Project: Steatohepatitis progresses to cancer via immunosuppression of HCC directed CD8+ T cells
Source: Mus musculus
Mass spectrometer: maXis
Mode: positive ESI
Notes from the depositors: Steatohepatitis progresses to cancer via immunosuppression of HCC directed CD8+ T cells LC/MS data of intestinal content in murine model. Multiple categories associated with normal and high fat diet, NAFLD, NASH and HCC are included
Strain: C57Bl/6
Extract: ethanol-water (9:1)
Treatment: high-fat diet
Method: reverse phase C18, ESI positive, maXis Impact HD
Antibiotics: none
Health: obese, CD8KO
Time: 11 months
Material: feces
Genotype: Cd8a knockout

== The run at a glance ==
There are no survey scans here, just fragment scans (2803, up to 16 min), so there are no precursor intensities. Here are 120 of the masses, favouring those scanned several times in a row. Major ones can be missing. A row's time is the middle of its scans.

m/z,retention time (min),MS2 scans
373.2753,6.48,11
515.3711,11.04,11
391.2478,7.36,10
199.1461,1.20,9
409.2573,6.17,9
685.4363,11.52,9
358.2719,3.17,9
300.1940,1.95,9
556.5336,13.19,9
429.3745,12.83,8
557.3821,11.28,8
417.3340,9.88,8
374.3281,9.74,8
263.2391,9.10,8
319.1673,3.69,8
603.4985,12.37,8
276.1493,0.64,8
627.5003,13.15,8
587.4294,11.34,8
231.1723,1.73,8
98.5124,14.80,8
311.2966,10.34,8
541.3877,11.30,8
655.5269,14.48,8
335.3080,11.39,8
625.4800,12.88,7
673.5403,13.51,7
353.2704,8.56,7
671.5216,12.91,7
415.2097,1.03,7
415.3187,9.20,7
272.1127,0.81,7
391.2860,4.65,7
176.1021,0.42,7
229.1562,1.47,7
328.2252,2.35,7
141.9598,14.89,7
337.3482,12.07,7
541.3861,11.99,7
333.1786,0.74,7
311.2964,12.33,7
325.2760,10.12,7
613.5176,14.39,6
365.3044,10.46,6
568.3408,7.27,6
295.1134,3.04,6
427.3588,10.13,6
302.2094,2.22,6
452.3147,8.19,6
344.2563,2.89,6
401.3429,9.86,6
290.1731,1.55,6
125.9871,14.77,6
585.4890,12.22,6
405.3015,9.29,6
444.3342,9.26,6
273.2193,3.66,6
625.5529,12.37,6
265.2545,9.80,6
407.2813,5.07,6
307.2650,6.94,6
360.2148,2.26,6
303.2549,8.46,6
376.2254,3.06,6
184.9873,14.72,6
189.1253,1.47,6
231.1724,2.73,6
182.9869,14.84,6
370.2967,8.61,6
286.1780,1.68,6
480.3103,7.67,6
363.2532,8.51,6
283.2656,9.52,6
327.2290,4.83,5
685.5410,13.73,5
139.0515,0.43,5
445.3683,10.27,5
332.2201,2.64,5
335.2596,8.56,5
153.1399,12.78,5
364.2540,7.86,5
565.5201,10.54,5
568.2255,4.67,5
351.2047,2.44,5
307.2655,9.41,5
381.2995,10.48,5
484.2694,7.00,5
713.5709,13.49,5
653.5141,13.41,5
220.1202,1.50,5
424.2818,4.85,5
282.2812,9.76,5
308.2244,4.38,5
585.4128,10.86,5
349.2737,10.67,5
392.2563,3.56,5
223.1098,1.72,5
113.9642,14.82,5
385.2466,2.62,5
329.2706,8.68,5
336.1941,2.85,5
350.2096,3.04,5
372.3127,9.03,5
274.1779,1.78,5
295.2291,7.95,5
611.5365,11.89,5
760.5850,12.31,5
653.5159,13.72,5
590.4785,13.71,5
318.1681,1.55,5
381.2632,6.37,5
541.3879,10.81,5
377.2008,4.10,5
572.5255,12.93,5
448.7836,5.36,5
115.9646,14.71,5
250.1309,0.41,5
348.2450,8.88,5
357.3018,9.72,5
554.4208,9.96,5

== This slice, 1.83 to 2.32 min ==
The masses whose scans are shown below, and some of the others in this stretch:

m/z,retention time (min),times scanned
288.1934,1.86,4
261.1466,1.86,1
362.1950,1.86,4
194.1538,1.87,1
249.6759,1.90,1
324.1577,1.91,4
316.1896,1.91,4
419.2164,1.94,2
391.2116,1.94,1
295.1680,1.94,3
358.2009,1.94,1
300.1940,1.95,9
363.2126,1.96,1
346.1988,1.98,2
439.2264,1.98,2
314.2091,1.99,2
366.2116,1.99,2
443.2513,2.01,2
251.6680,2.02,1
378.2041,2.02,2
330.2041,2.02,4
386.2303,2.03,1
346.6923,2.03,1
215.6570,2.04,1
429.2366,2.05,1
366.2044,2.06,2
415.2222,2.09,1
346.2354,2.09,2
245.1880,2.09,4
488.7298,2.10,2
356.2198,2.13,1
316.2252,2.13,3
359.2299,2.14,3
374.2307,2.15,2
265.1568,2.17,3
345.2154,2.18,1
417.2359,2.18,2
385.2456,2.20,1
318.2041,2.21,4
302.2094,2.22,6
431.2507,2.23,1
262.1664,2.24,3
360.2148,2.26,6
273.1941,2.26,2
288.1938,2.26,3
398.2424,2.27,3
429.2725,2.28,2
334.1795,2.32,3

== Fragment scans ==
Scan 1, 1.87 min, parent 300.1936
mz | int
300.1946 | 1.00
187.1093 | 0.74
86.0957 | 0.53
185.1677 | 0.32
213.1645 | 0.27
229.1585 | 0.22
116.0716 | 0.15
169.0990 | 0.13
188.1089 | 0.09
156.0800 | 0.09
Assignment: Likely formula C14H25N3O4 ([M+H]+, ion C14H26N3O4+). Confidence 0.89.
Peaks:
- 86.0957 = C5H12N+
- 116.0716 = C5H10NO2+
- 169.0990 = C8H13N2O2+
- 187.1093 = C8H15N2O3+
- 188.1089 = C12H14NO+
- 300.1946 = C14H26N3O4+ (precursor)
Structure candidates for C14H25N3O4 [M+H]+, most likely first:
- Ile-Pro-Ala, CCC(C)C(N)C(=O)N1CCCC1C(=O)NC(C)C(=O)O: 14%
- Leu-Pro-Ala, CC(C)CC(N)C(=O)N1CCCC1C(=O)NC(C)C(=O)O: 10%
- something else: 76%

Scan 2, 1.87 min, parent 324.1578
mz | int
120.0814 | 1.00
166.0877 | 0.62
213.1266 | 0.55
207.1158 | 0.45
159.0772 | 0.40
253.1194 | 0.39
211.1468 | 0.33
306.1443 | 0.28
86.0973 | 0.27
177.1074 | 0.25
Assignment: Tentative composition C15H22N3O5+. Confidence 0.58.
Peaks:
- 86.0973 = C5H12N+
- 120.0814 = C8H10N+
- 159.0772 = C6H11N2O3+
- 166.0877 = C9H12NO2+
- 211.1468 = C11H19N2O2+
- 253.1194 = C12H17N2O4+ (C3H5NO lost)
- 306.1443 = C15H20N3O4+ (H2O lost)
Structure candidates for C15H21N3O5 [M+H]+, most likely first:
- Ala-Ser-Phe, CC(N)C(=O)NC(CO)C(=O)NC(Cc1ccccc1)C(=O)O: 21%
- Ser-Ala-Phe, CC(NC(=O)C(N)CO)C(=O)NC(Cc1ccccc1)C(=O)O: 5%
- Phe-Ser-Ala, CC(NC(=O)C(CO)NC(=O)C(N)Cc1ccccc1)C(=O)O: 5%
- Thr-Gly-Phe, CC(O)C(N)C(=O)NCC(=O)NC(Cc1ccccc1)C(=O)O: 4%
- something else: 65%

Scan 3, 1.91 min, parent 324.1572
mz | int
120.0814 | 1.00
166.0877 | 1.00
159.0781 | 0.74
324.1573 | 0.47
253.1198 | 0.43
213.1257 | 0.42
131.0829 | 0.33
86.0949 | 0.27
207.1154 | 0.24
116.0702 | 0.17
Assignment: Likely Ala-Ser-Phe, CC(N)C(=O)NC(CO)C(=O)NC(Cc1ccccc1)C(=O)O or a close isomer (C15H21N3O5, [M+H]+). Confidence 0.72.
Peaks:
- 116.0702 = C5H10NO2+
- 120.0814 = C8H10N+
- 131.0829 = C5H11N2O2+
- 159.0781 = C6H11N2O3+
- 166.0877 = C9H12NO2+
- 207.1154 = C11H15N2O2+
- 213.1257 = C10H17N2O3+
- 253.1198 = C12H17N2O4+ (C3H5NO lost)
- 324.1573 = C15H22N3O5+ (precursor)

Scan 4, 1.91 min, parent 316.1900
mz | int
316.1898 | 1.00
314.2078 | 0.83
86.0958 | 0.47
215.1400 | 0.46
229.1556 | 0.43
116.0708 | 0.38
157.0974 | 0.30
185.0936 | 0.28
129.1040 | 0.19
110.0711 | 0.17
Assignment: Likely formula C14H25N3O5 ([M+H]+, ion C14H26N3O5+). This scan alone may not settle the call. Confidence 0.77.
Peaks:
- 86.0958 = C5H12N+
- 110.0711 = C5H8N3+
- 116.0708 = C5H10NO2+
- 129.1040 = C6H13N2O+
- 157.0974 = C7H13N2O2+
- 185.0936 = C8H13N2O3+
- 215.1400 = C10H19N2O3+
- 229.1556 = C11H21N2O3+ (C3H5NO2 lost)
- 316.1898 = C14H26N3O5+ (precursor)

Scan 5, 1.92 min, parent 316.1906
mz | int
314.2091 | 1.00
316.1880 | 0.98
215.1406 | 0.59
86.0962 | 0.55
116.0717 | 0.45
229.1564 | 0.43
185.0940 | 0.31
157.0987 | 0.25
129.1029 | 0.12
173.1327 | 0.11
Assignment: Likely formula C14H25N3O5 ([M+H]+, ion C14H26N3O5+). Confidence 0.78.
Peaks:
- 86.0962 = C5H12N+
- 116.0717 = C5H10NO2+
- 129.1029 = C6H13N2O+
- 157.0987 = C7H13N2O2+
- 173.1327 = C13H17+
- 185.0940 = C8H13N2O3+
- 215.1406 = C10H19N2O3+
- 229.1564 = C11H21N2O3+ (C3H5NO2 lost)
- 316.1880 = C14H26N3O5+ (precursor)

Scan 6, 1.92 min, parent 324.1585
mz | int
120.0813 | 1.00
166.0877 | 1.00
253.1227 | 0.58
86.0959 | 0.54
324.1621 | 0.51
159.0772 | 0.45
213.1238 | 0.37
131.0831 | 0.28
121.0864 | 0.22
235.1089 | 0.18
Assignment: By mass alone: 120.0813 C8H10N+, 86.0959 C5H12N+. Possible markers: 120.0813 (phenylalanine immonium), 86.0959 (leucine or isoleucine immonium). Formula candidates: C15H22N3O5+, score 0.18. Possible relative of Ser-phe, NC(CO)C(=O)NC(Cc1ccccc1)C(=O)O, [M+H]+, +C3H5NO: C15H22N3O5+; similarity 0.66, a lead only.

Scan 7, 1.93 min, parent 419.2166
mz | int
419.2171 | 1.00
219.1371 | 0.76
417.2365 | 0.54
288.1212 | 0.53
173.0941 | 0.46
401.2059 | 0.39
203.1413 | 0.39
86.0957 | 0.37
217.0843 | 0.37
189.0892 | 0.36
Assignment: Likely formula C17H30N4O8 ([M+H]+, ion C17H31N4O8+). Confidence 0.78.
Peaks:
- 86.0957 = C5H12N+
- 173.0941 = C7H13N2O3+
- 189.0892 = C7H13N2O4+
- 203.1413 = C9H19N2O3+
- 217.0843 = C8H13N2O5+
- 288.1212 = C11H18N3O6+
- 401.2059 = C17H29N4O7+ (H2O lost)
- 419.2171 = C17H31N4O8+ (precursor)

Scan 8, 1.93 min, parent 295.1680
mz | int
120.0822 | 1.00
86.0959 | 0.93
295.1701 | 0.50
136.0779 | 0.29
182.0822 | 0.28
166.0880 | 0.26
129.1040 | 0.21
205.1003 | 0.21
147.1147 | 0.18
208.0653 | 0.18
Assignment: Likely H-Leu-Tyr-OH, CC(C)CC(N)C(=O)NC(Cc1ccc(O)cc1)C(=O)O or a close isomer (C15H22N2O4, [M+H]+). Confidence 0.76. Class: Carboxylic acids and derivatives.
Peaks:
- 86.0959 = C5H12N+
- 120.0822 = C8H10N+
- 129.1040 = C6H13N2O+
- 147.1147 = C6H15N2O2+
- 166.0880 = C9H12NO2+
- 182.0822 = C9H12NO3+
- 295.1701 = C15H23N2O4+ (precursor)
Structure candidates for C15H22N2O4 [M+H]+, most likely first:
- H-Leu-Tyr-OH, CC(C)CC(N)C(=O)NC(Cc1ccc(O)cc1)C(=O)O: 32%
- Ile-Tyr, CCC(C)C(N)C(=O)NC(Cc1ccc(O)cc1)C(=O)O: 11%
- something else: 57%

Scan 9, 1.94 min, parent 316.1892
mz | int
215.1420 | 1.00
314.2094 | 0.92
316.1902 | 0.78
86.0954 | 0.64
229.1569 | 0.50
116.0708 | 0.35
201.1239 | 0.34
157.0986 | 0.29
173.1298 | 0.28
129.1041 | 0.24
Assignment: Likely formula C14H25N3O5 ([M+H]+, ion C14H26N3O5+). This scan alone may not settle the call. Confidence 0.82.
Peaks:
- 116.0708 = C5H10NO2+
- 129.1041 = C6H13N2O+
- 157.0986 = C7H13N2O2+
- 173.1298 = C8H17N2O2+
- 201.1239 = C9H17N2O3+
- 215.1420 = C10H19N2O3+
- 229.1569 = C11H21N2O3+ (C3H5NO2 lost)
- 316.1902 = C14H26N3O5+ (precursor)

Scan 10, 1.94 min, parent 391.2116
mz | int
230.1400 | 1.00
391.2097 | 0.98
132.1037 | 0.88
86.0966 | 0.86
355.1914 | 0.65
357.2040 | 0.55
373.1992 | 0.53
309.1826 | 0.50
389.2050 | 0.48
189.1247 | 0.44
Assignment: Precursor loses H2O to 373.1992, 2 H2O to 355.1914. By mass alone: 132.1037 C6H14NO2+, 86.0966 C5H12N+. Possible markers: 86.0966 (leucine or isoleucine immonium). Formula candidates: C17H31N2O8+, score 0.15.

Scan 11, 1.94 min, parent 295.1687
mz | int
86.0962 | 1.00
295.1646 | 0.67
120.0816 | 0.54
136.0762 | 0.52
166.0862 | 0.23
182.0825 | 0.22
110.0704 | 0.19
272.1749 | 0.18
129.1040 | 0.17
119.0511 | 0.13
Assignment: Likely H-Leu-Tyr-OH, CC(C)CC(N)C(=O)NC(Cc1ccc(O)cc1)C(=O)O or a close isomer (C15H22N2O4, [M+H]+). Confidence 0.77. Class: Carboxylic acids and derivatives.
Peaks:
- 86.0962 = C5H12N+
- 119.0511 = C8H7O+
- 120.0816 = C8H10N+
- 129.1040 = C6H13N2O+
- 136.0762 = C8H10NO+
- 166.0862 = C9H12NO2+
- 182.0825 = C9H12NO3+
- 295.1646 = C15H23N2O4+ (precursor)
Structure candidates for C15H22N2O4 [M+H]+, most likely first:
- H-Leu-Tyr-OH, CC(C)CC(N)C(=O)NC(Cc1ccc(O)cc1)C(=O)O: 32%
- Ile-Tyr, CCC(C)C(N)C(=O)NC(Cc1ccc(O)cc1)C(=O)O: 11%
- something else: 57%

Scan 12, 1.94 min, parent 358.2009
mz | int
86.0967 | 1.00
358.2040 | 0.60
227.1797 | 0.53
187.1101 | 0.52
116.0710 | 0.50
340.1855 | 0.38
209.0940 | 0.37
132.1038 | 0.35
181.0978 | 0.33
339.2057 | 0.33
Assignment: By mass alone: 132.1038 C6H14NO2+, 116.0710 C5H10NO2+, 86.0967 C5H12N+. Possible markers: 86.0967 (leucine or isoleucine immonium).

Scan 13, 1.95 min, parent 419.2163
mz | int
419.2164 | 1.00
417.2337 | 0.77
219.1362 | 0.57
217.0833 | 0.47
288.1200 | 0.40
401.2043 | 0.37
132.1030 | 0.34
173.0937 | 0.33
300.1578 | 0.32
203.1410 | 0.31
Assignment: Likely formula C17H30N4O8 ([M+H]+, ion C17H31N4O8+). This scan alone may not settle the call. Confidence 0.75.
Peaks:
- 132.1030 = C6H14NO2+
- 173.0937 = C7H13N2O3+
- 203.1410 = C9H19N2O3+
- 217.0833 = C8H13N2O5+
- 219.1362 = C9H19N2O4+
- 288.1200 = C11H18N3O6+
- 300.1578 = C13H22N3O5+
- 401.2043 = C17H29N4O7+ (H2O lost)
- 419.2164 = C17H31N4O8+ (precursor)

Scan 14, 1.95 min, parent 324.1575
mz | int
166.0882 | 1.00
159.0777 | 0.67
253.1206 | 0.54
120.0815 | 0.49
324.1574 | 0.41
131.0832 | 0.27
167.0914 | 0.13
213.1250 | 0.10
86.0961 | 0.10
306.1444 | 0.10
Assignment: Likely Ala-Ser-Phe, CC(N)C(=O)NC(CO)C(=O)NC(Cc1ccccc1)C(=O)O or a close isomer (C15H21N3O5, [M+H]+). Confidence 0.74.
Peaks:
- 86.0961 = C5H12N+
- 120.0815 = C8H10N+
- 131.0832 = C5H11N2O2+
- 159.0777 = C6H11N2O3+
- 166.0882 = C9H12NO2+
- 213.1250 = C10H17N2O3+
- 253.1206 = C12H17N2O4+ (C3H5NO lost)
- 306.1444 = C15H20N3O4+ (H2O lost)
- 324.1574 = C15H22N3O5+ (precursor)

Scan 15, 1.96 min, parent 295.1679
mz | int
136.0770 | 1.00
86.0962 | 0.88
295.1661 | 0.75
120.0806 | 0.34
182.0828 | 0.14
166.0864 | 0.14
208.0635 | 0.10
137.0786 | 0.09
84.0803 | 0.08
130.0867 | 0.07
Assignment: H-Leu-Tyr-OH, CC(C)CC(N)C(=O)NC(Cc1ccc(O)cc1)C(=O)O or a close isomer (C15H22N2O4, [M+H]+). Confidence 0.93. Class: Carboxylic acids and derivatives.
Peaks:
- 84.0803 = C5H10N+
- 86.0962 = C5H12N+
- 120.0806 = C8H10N+
- 130.0867 = C6H12NO2+
- 136.0770 = C8H10NO+
- 166.0864 = C9H12NO2+
- 182.0828 = C9H12NO3+
- 295.1661 = C15H23N2O4+ (precursor)
Structure candidates for C15H22N2O4 [M+H]+, most likely first:
- H-Leu-Tyr-OH, CC(C)CC(N)C(=O)NC(Cc1ccc(O)cc1)C(=O)O: 44%
- Ile-Tyr, CCC(C)C(N)C(=O)NC(Cc1ccc(O)cc1)C(=O)O: 7%
- something else: 49%

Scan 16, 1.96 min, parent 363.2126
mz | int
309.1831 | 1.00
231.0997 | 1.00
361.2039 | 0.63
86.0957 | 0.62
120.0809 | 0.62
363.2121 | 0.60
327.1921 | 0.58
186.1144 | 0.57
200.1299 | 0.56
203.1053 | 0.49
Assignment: Tentative composition C16H31N2O7+. This scan alone may not settle the call. Confidence 0.68.
Peaks:
- 86.0957 = C5H12N+
- 120.0809 = C8H10N+
- 186.1144 = C9H16NO3+
- 200.1299 = C10H18NO3+
- 203.1053 = C8H15N2O4+
- 231.0997 = C9H15N2O5+
- 309.1831 = C16H25N2O4+ (3 H2O lost)
- 327.1921 = C16H27N2O5+ (2 H2O lost)
- 363.2121 = C16H31N2O7+ (precursor)

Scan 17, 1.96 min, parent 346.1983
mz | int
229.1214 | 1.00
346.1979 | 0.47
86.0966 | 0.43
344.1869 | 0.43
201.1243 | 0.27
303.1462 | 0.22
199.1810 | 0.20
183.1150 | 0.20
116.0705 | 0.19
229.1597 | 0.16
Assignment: Likely formula C15H27N3O6 ([M+H]+, ion C15H28N3O6+). Confidence 0.89.
Peaks:
- 86.0966 = C5H12N+
- 116.0705 = C5H10NO2+
- 183.1150 = C9H15N2O2+
- 199.1810 = C11H23N2O+
- 201.1243 = C9H17N2O3+
- 229.1214 = C10H17N2O4+
- 346.1979 = C15H28N3O6+ (precursor)

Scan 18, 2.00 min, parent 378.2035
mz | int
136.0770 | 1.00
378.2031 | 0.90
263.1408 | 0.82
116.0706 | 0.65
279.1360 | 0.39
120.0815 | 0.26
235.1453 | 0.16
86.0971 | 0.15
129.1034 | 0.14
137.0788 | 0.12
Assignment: Tentatively Val-Tyr-Pro, CC(C)C(N)C(=O)NC(Cc1ccc(O)cc1)C(=O)N1CCCC1C(=O)O or a related isomer (C19H27N3O5, [M+H]+). Confidence 0.52.
Peaks:
- 86.0971 = C5H12N+
- 116.0706 = C5H10NO2+
- 120.0815 = C8H10N+
- 129.1034 = C6H13N2O+
- 136.0770 = C8H10NO+
- 235.1453 = C13H19N2O2+
- 263.1408 = C14H19N2O3+
- 279.1360 = C14H19N2O4+ (C5H9NO lost)
- 378.2031 = C19H28N3O5+ (precursor)
Structure candidates for C19H27N3O5 [M+H]+, most likely first:
- Val-Tyr-Pro, CC(C)C(N)C(=O)NC(Cc1ccc(O)cc1)C(=O)N1CCCC1C(=O)O: 13%
- NCCCCC(=O)NC(Cc1ccc(O)cc1)C(=O)N1CCCC1C(=O)O (in silico): 11%
- Tyr-Val-Pro, CC(C)C(NC(=O)C(N)Cc1ccc(O)cc1)C(=O)N1CCCC1C(=O)O: 7%
- something else: 69%

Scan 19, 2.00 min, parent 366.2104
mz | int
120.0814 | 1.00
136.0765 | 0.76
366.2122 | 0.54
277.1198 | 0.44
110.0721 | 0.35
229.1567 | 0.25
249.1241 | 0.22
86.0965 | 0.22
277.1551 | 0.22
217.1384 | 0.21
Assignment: By mass alone: 120.0814 C8H10N+, 86.0965 C5H12N+. Possible markers: 120.0814 (phenylalanine immonium), 86.0965 (leucine or isoleucine immonium).

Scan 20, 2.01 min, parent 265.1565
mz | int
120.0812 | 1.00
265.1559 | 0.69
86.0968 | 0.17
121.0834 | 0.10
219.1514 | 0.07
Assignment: Likely formula C14H20N2O3 ([M+H]+, ion C14H21N2O3+). This scan alone may not settle the call. Confidence 0.78.
Peaks:
- 86.0968 = C5H12N+
- 120.0812 = C8H10N+
- 219.1514 = C13H19N2O+ (CH2O2 lost)
- 265.1559 = C14H21N2O3+ (precursor)

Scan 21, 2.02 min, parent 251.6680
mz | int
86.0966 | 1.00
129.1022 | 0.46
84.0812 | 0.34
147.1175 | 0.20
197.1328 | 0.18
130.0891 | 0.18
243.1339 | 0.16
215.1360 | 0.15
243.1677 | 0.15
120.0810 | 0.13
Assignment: No confident match or formula.

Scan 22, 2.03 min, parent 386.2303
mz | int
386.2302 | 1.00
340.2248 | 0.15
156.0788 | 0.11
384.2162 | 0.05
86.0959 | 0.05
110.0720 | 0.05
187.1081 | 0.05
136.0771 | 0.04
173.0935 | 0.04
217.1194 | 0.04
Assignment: Tentative composition C18H32N3O6+. Confidence 0.57.
Peaks:
- 86.0959 = C5H12N+
- 110.0720 = C5H8N3+
- 136.0771 = C8H10NO+
- 173.0935 = C7H13N2O3+
- 187.1081 = C8H15N2O3+
- 217.1194 = C9H17N2O4+
- 340.2248 = C17H30N3O4+ (CH2O2 lost)
- 386.2302 = C18H32N3O6+ (precursor)

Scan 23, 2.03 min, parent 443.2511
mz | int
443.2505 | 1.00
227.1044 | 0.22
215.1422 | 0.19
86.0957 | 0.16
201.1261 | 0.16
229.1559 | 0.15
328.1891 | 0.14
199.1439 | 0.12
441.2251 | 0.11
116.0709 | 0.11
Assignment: Likely formula C20H34N4O7 ([M+H]+, ion C20H35N4O7+). This scan alone may not settle the call. Confidence 0.74.
Peaks:
- 86.0957 = C5H12N+
- 116.0709 = C5H10NO2+
- 199.1439 = C10H19N2O2+
- 201.1261 = C9H17N2O3+
- 227.1044 = C10H15N2O4+
- 229.1559 = C11H21N2O3+
- 328.1891 = C15H26N3O5+
- 443.2505 = C20H35N4O7+ (precursor)

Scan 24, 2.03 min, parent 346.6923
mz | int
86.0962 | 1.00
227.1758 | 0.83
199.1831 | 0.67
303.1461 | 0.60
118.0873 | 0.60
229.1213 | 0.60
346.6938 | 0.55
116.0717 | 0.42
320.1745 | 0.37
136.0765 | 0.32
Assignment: By mass alone: 118.0873 C5H12NO2+, 116.0717 C5H10NO2+, 86.0962 C5H12N+. Possible markers: 86.0962 (leucine or isoleucine immonium).

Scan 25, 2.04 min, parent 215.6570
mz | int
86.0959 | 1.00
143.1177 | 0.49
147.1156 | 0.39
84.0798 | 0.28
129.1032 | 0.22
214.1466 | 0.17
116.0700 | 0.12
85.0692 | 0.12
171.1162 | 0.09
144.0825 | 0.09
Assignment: Not annotated.

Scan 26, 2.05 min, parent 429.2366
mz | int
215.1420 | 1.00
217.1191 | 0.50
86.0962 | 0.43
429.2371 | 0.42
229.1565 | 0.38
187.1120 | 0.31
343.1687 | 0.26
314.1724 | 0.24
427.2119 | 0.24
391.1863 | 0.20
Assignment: Likely formula C19H32N4O7 ([M+H]+, ion C19H33N4O7+). This scan alone may not settle the call. Confidence 0.88.
Peaks:
- 86.0962 = C5H12N+
- 187.1120 = C13H15O+
- 215.1420 = C10H19N2O3+
- 217.1191 = C9H17N2O4+
- 229.1565 = C11H21N2O3+
- 314.1724 = C14H24N3O5+
- 429.2371 = C19H33N4O7+ (precursor)
Structure candidates for C19H32N4O7 [M+H]+, most likely first:
- CC(C)C(N)C(=O)NC(CC(=O)O)C(=O)N1CCCC1C(=O)NC(C(=O)O)C(C)C (in silico): 5%
- CC(C)C(NC(=O)C1CCCN1C(=O)C(NC(=O)C(N)CC(=O)O)C(C)C)C(=O)O (in silico): 5%
- something else: 90%

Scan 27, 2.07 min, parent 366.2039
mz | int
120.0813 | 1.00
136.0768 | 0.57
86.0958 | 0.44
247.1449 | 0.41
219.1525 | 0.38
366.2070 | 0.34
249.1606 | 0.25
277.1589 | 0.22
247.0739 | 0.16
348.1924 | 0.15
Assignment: Likely formula C18H27N3O5 ([M+H]+, ion C18H28N3O5+). Confidence 0.94. Class: Polypeptides.
Peaks:
- 86.0958 = C5H12N+
- 120.0813 = C8H10N+
- 136.0768 = C8H10NO+
- 247.1449 = C14H19N2O2+
- 249.1606 = C14H21N2O2+
- 348.1924 = C18H26N3O4+ (H2O lost)
- 366.2070 = C18H28N3O5+ (precursor)

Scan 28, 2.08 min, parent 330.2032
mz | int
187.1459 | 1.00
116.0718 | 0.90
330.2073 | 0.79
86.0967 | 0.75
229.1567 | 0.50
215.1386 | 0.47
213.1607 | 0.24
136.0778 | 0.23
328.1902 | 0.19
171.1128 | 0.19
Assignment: Tentative composition C15H28N3O5+. Confidence 0.59. Class: Carboxylic acids and derivatives.
Peaks:
- 86.0967 = C5H12N+
- 116.0718 = C5H10NO2+
- 136.0778 = C8H10NO+
- 171.1128 = C8H15N2O2+
- 187.1459 = C9H19N2O2+
- 213.1607 = C11H21N2O2+
- 215.1386 = C10H19N2O3+
- 229.1567 = C11H21N2O3+
- 330.2073 = C15H28N3O5+ (precursor)
Structure candidates for C15H27N3O5 [M+H]+, most likely first:
- Ile-Thr-Pro, CCC(C)C(N)C(=O)NC(C(=O)N1CCCC1C(=O)O)C(C)O: 15%
- Thr-Ile-Pro, CCC(C)C(NC(=O)C(N)C(C)O)C(=O)N1CCCC1C(=O)O: 10%
- Thr-Leu-Pro, CC(C)CC(NC(=O)C(N)C(C)O)C(=O)N1CCCC1C(=O)O: 8%
- something else: 67%

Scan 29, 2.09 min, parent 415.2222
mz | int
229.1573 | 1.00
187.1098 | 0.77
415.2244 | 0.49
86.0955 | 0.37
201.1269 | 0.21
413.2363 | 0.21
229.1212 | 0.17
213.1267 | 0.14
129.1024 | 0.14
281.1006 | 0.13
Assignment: Likely formula C18H30N4O7 ([M+H]+, ion C18H31N4O7+). Confidence 0.85. Class: Polypeptides. This scan alone may not settle the call.
Peaks:
- 86.0955 = C5H12N+
- 129.1024 = C6H13N2O+
- 187.1098 = C8H15N2O3+
- 229.1212 = C10H17N2O4+
- 229.1573 = C11H21N2O3+
- 415.2244 = C18H31N4O7+ (precursor)

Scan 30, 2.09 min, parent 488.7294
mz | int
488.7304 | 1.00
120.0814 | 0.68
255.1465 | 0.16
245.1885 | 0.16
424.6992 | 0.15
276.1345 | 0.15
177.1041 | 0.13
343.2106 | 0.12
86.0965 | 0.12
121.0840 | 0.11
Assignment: By mass alone: 120.0814 C8H10N+, 86.0965 C5H12N+. Possible markers: 120.0814 (phenylalanine immonium), 86.0965 (leucine or isoleucine immonium).

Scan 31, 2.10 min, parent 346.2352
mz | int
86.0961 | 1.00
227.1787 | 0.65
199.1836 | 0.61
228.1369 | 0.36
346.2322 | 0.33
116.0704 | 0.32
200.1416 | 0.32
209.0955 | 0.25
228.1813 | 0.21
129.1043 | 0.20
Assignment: Tentative composition C16H32N3O5+. Confidence 0.57.
Peaks:
- 86.0961 = C5H12N+
- 116.0704 = C5H10NO2+
- 129.1043 = C6H13N2O+
- 346.2322 = C16H32N3O5+ (precursor)
Structure candidates for C16H31N3O5 [M+H]+, most likely first:
- Ile-Ile-Thr, CCC(C)C(N)C(=O)NC(C(=O)NC(C(=O)O)C(C)O)C(C)CC: 17%
- Leu-Ile-Thr, CCC(C)C(NC(=O)C(N)CC(C)C)C(=O)NC(C(=O)O)C(C)O: 7%
- Leu-Leu-Thr, CC(C)CC(N)C(=O)NC(CC(C)C)C(=O)NC(C(=O)O)C(C)O: 6%
- Ile-Leu-Thr, CCC(C)C(N)C(=O)NC(CC(C)C)C(=O)NC(C(=O)O)C(C)O: 4%
- something else: 66%

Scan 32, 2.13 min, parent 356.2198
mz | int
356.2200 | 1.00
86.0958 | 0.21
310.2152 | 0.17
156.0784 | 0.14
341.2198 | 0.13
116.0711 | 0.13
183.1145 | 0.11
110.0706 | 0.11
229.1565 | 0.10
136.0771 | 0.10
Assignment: Tentative composition C17H30N3O5+. This ion alone may not settle the call. Confidence 0.68.
Peaks:
- 86.0958 = C5H12N+
- 110.0706 = C5H8N3+
- 116.0711 = C5H10NO2+
- 136.0771 = C8H10NO+
- 156.0784 = C6H10N3O2+
- 183.1145 = C9H15N2O2+
- 229.1565 = C11H21N2O3+
- 310.2152 = C16H28N3O3+ (CH2O2 lost)
- 356.2200 = C17H30N3O5+ (precursor)

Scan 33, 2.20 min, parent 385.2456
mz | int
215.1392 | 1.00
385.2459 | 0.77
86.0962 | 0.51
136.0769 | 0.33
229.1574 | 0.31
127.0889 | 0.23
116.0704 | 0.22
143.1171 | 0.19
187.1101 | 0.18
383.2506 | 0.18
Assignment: Likely formula C18H32N4O5 ([M+H]+, ion C18H33N4O5+). Confidence 0.91. Class: Polypeptides. This scan alone may not settle the call.
Peaks:
- 86.0962 = C5H12N+
- 116.0704 = C5H10NO2+
- 136.0769 = C8H10NO+
- 187.1101 = C8H15N2O3+
- 215.1392 = C10H19N2O3+
- 229.1574 = C11H21N2O3+
- 385.2459 = C18H33N4O5+ (precursor)

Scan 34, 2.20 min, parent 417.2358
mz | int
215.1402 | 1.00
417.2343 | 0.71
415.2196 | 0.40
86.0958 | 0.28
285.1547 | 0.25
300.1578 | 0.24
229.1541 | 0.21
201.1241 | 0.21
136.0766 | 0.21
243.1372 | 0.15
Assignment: Likely formula C18H32N4O7 ([M+H]+, ion C18H33N4O7+). Confidence 0.78.
Peaks:
- 86.0958 = C5H12N+
- 136.0766 = C8H10NO+
- 201.1241 = C9H17N2O3+
- 215.1402 = C10H19N2O3+
- 229.1541 = C11H21N2O3+
- 300.1578 = C13H22N3O5+
- 417.2343 = C18H33N4O7+ (precursor)

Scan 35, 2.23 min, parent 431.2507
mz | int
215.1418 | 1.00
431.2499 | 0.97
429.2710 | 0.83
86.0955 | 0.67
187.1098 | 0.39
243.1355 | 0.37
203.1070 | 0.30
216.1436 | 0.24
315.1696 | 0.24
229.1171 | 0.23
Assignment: Tentative composition C19H35N4O7+. This spectrum alone may not be enough to confirm it. Confidence 0.57.
Peaks:
- 86.0955 = C5H12N+
- 187.1098 = C8H15N2O3+
- 203.1070 = C13H15O2+
- 215.1418 = C10H19N2O3+
- 229.1171 = C5H17N4O6+
- 243.1355 = C11H19N2O4+
- 431.2499 = C19H35N4O7+ (precursor)

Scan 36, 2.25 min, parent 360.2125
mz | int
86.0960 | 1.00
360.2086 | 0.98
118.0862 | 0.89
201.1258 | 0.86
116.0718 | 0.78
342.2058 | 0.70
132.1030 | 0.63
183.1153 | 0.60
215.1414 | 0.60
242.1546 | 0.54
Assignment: By mass alone: 118.0862 C5H12NO2+, 116.0718 C5H10NO2+, 86.0960 C5H12N+. Possible markers: 86.0960 (leucine or isoleucine immonium). Formula candidates: C16H30N3O6+, score 0.30.

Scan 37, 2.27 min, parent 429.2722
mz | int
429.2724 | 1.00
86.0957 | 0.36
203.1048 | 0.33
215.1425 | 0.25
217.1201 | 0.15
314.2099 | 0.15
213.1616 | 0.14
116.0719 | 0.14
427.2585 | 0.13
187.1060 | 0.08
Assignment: The ion is C20H37N4O6+. Confidence 0.97. Class: Polypeptides. This scan alone may not settle the call.
Peaks:
- 86.0957 = C5H12N+
- 116.0719 = C5H10NO2+
- 203.1048 = C8H15N2O4+
- 213.1616 = C11H21N2O2+
- 217.1201 = C9H17N2O4+
- 314.2099 = C15H28N3O4+
- 429.2724 = C20H37N4O6+ (precursor)

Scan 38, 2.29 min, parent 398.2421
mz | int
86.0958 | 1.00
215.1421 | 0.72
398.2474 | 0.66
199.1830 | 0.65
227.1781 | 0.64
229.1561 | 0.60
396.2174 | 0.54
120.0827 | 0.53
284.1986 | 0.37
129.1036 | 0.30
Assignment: By mass alone: 86.0958 C5H12N+. Possible markers: 86.0958 (leucine or isoleucine immonium).

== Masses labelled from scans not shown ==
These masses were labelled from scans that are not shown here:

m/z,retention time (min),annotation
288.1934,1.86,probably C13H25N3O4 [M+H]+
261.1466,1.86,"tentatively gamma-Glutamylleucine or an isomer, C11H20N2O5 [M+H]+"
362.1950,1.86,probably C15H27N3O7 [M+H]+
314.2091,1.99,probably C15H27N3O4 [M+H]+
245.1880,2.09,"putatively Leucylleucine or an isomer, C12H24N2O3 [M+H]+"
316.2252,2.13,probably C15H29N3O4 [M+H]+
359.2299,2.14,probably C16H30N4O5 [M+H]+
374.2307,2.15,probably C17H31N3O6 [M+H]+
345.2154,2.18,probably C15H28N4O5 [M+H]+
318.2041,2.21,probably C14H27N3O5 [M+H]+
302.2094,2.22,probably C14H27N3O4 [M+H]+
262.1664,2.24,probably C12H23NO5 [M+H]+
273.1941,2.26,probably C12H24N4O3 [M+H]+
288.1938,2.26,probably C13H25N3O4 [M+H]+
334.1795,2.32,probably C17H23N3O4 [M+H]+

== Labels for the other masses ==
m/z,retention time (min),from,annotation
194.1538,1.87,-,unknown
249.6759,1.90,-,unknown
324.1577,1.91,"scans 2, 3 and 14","likely Ala-Ser-Phe or an isomer, C15H21N3O5 [M+H]+"
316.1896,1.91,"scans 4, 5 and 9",probably C14H25N3O5 [M+H]+
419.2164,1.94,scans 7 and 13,probably C17H30N4O8 [M+H]+
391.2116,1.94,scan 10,unknown
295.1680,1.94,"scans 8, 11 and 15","likely H-Leu-Tyr-OH or an isomer, C15H22N2O4 [M+H]+"
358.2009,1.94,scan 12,unknown
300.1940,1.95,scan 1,probably C14H25N3O4 [M+H]+
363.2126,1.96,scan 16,tentatively C16H31N2O7+
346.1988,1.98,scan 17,probably C15H27N3O6 [M+H]+
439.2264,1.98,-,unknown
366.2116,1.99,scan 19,unknown
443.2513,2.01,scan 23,probably C20H34N4O7 [M+H]+
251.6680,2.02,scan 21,unknown
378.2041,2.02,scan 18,"tentatively Val-Tyr-Pro or an isomer, C19H27N3O5 [M+H]+"
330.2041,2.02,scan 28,tentatively C15H28N3O5+
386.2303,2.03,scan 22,tentatively C18H32N3O6+
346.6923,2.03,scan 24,unknown
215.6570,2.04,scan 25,unknown
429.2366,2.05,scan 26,probably C19H32N4O7 [M+H]+
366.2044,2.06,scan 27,probably C18H27N3O5 [M+H]+
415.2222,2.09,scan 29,probably C18H30N4O7 [M+H]+
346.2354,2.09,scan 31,tentatively C16H32N3O5+
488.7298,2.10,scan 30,unknown
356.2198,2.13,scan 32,tentatively C17H30N3O5+
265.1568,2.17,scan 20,probably C14H20N2O3 [M+H]+
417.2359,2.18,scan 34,probably C18H32N4O7 [M+H]+
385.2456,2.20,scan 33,probably C18H32N4O5 [M+H]+
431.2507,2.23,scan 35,tentatively C19H35N4O7+
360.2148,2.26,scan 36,unknown
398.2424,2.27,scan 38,unknown
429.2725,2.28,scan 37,probably C20H37N4O6+